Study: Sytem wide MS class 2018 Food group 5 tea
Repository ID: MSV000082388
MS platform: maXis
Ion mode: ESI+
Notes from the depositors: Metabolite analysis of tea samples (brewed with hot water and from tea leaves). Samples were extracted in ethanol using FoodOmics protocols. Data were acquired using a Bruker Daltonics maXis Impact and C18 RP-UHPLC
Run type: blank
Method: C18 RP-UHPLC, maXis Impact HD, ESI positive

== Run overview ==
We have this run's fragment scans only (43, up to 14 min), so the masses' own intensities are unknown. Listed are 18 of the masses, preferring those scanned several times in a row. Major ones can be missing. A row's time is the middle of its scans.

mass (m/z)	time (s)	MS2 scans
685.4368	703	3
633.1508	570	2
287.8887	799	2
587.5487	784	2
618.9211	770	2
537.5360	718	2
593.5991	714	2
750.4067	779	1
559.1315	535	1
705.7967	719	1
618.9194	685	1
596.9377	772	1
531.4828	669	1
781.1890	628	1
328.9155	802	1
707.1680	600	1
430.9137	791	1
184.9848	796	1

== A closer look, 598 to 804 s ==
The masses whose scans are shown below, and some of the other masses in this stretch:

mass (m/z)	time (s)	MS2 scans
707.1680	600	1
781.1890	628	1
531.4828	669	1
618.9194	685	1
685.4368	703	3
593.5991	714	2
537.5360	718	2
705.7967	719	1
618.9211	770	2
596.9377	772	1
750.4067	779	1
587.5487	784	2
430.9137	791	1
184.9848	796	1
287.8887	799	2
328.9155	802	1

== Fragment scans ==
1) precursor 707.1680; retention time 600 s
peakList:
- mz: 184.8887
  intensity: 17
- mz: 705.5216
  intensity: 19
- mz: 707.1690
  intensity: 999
Reads as siloxane background ion. A better scan would help confirm this.

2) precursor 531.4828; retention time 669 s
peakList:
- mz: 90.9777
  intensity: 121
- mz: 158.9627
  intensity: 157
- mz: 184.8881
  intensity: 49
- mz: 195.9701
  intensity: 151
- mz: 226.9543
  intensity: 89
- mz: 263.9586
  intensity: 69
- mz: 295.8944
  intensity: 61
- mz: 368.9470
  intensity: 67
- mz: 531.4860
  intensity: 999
Best ion formula, uncertain: C32H64N2NaO2+. Another ion of the same compound would help confirm this.

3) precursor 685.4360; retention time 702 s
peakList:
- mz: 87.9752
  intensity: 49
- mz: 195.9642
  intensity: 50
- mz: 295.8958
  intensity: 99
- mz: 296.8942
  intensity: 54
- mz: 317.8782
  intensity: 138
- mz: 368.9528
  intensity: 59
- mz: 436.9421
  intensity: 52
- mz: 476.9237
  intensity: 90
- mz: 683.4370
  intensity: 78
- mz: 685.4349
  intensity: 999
Composition C42H63NaO4P+; not identified further. Another ion of the same compound would help confirm this.

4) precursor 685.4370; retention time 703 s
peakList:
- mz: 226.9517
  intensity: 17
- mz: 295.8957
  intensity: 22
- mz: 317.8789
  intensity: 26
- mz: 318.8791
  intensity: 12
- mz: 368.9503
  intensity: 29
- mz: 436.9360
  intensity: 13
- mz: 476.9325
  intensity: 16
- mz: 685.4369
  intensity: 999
Composition C42H63NaO4P+; not identified further. Another ion of the same compound would help confirm this.

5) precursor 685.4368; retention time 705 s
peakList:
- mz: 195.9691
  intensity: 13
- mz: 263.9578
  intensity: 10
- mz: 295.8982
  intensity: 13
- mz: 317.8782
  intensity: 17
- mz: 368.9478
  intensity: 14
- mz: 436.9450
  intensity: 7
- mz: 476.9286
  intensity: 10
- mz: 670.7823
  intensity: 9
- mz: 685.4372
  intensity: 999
Composition C42H63NaO4P+; not identified further. Another ion of the same compound would help confirm this.

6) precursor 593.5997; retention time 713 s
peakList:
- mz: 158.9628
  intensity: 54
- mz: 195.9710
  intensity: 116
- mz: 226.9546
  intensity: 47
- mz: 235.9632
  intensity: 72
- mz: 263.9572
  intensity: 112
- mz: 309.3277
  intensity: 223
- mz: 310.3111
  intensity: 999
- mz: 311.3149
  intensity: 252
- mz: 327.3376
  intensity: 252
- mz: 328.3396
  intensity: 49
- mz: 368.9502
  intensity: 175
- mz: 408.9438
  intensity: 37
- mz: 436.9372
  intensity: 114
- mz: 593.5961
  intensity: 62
[M+H]+ of C38H76N2O2; a weak lead is CCCCCCCCCCCCCCCCCC(=O)NCCNC(=O)CCCCCCCCCCCCCCCCC or something close to it. A better scan would help confirm this.
Peak assignments: 593.5961 C38H77N2O2+ (precursor); 327.3376 C20H43N2O+; 310.3111 C20H40NO+; 309.3277 C20H41N2+

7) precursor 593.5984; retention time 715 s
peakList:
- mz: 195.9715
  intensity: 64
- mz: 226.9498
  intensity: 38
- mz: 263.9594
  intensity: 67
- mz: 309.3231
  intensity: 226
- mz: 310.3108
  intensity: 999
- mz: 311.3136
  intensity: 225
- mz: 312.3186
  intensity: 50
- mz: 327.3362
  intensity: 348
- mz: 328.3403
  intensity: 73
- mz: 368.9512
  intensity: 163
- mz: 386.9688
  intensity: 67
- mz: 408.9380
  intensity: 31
Likely CCCCCCCCCCCCCCCCCC(=O)NCCNC(=O)CCCCCCCCCCCCCCCCC or a close isomer (C38H76N2O2, [M+H]+). Likely class: Fatty Acyls.
Peak assignments: 327.3362 C20H43N2O+; 310.3108 C20H40NO+

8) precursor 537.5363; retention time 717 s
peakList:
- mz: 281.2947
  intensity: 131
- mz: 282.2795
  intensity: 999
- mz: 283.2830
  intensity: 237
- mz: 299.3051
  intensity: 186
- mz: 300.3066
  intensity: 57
[M+H]+ of C34H68N2O2; a weak lead is N-[2-(hexadecanoylamino)ethyl]hexadecanamide, CCCCCCCCCCCCCCCC(=O)NCCNC(=O)CCCCCCCCCCCCCCC or something close to it. Likely class: Fatty Acyls.
Peak assignments: 299.3051 C18H39N2O+; 282.2795 C18H36NO+; 281.2947 C18H37N2+

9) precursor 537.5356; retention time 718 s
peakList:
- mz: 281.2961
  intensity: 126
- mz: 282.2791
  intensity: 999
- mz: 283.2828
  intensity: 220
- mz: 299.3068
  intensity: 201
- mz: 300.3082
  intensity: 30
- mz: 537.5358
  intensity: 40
[M+H]+ of C34H68N2O2; a weak lead is N-[2-(hexadecanoylamino)ethyl]hexadecanamide, CCCCCCCCCCCCCCCC(=O)NCCNC(=O)CCCCCCCCCCCCCCC or something close to it. Likely class: Fatty Acyls.
Peak assignments: 537.5358 C34H69N2O2+ (precursor); 299.3068 C18H39N2O+; 282.2791 C18H36NO+; 281.2961 C18H37N2+

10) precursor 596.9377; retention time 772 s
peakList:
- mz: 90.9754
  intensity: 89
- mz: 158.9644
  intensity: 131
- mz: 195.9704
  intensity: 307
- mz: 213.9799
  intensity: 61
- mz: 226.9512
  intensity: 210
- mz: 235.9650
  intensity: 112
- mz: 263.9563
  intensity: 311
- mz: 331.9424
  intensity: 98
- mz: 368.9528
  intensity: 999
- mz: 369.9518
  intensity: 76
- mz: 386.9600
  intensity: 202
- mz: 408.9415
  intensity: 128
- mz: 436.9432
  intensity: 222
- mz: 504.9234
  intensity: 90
Reads as inorganic or metal-containing ion.

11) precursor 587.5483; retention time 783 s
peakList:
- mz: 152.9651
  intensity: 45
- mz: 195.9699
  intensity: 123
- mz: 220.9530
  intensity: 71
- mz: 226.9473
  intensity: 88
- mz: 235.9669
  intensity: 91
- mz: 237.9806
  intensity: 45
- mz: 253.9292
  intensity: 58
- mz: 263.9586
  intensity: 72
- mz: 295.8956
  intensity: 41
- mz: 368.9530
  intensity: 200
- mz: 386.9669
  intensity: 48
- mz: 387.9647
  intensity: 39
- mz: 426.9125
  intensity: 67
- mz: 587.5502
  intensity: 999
Reads as inorganic or metal-containing ion.

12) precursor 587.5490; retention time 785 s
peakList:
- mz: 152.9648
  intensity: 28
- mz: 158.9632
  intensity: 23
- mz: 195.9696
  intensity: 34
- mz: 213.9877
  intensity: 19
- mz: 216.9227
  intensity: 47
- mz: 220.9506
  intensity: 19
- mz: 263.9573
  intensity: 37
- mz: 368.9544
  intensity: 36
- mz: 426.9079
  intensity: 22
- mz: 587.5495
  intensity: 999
Reads as inorganic or metal-containing ion.

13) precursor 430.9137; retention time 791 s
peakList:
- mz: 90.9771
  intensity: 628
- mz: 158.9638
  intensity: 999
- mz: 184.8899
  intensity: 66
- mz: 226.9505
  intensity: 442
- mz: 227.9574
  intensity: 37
Reads as salt cluster ion.

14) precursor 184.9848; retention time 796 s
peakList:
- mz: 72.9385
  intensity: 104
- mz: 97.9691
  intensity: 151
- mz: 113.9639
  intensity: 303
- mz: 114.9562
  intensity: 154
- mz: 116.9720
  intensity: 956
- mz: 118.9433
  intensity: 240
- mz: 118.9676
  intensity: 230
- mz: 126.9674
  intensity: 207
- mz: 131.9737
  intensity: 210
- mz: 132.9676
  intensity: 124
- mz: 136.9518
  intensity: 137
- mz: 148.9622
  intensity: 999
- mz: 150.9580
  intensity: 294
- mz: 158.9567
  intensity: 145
Reads as inorganic or metal-containing ion.

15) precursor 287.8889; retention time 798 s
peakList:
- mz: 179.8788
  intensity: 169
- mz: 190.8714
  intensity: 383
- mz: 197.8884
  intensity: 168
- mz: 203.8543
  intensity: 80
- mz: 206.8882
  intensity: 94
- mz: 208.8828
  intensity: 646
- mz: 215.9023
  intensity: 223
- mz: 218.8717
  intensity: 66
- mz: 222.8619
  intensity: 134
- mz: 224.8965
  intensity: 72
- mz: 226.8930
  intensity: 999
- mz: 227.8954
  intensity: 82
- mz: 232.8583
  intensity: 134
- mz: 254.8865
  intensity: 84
Reads as inorganic or metal-containing ion.

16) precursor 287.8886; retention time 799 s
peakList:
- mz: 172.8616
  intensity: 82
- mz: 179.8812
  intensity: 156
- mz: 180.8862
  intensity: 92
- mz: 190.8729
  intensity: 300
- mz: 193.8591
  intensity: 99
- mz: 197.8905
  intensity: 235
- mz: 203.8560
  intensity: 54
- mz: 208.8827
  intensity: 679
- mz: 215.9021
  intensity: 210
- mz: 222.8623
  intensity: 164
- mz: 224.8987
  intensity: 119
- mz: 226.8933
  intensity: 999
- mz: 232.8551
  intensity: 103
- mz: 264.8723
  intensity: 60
Reads as inorganic or metal-containing ion.

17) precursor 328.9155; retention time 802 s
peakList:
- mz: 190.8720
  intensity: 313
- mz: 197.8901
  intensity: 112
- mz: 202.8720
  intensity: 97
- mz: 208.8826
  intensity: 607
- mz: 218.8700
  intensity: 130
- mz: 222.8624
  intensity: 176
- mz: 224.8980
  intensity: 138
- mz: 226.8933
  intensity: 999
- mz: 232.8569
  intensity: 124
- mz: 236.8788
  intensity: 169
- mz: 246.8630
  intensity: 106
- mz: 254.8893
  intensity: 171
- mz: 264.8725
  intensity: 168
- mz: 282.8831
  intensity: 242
Reads as inorganic or metal-containing ion.

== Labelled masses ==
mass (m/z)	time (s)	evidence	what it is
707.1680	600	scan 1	probably a siloxane background ion
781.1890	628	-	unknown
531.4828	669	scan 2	tentatively C32H64N2NaO2+
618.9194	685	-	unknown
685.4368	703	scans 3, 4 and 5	probably C42H63NaO4P+
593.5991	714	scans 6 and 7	likely CCCCCCCCCCCCCCCCCC(=O)NCCNC(=O)CCCCCCCCCCCCCCCCC or an isomer, C38H76N2O2 [M+H]+, usually a lab contaminant
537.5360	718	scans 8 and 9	tentatively N-[2-(hexadecanoylamino)ethyl]hexadecanamide or an isomer, C34H68N2O2 [M+H]+, usually a lab contaminant
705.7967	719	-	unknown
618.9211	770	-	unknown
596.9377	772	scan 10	probably an inorganic or metal-containing ion
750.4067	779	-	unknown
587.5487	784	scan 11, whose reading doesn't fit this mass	unknown
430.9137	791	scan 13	probably a salt cluster ion
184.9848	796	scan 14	probably an inorganic or metal-containing ion
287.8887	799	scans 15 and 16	probably an inorganic or metal-containing ion
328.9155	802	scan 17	probably an inorganic or metal-containing ion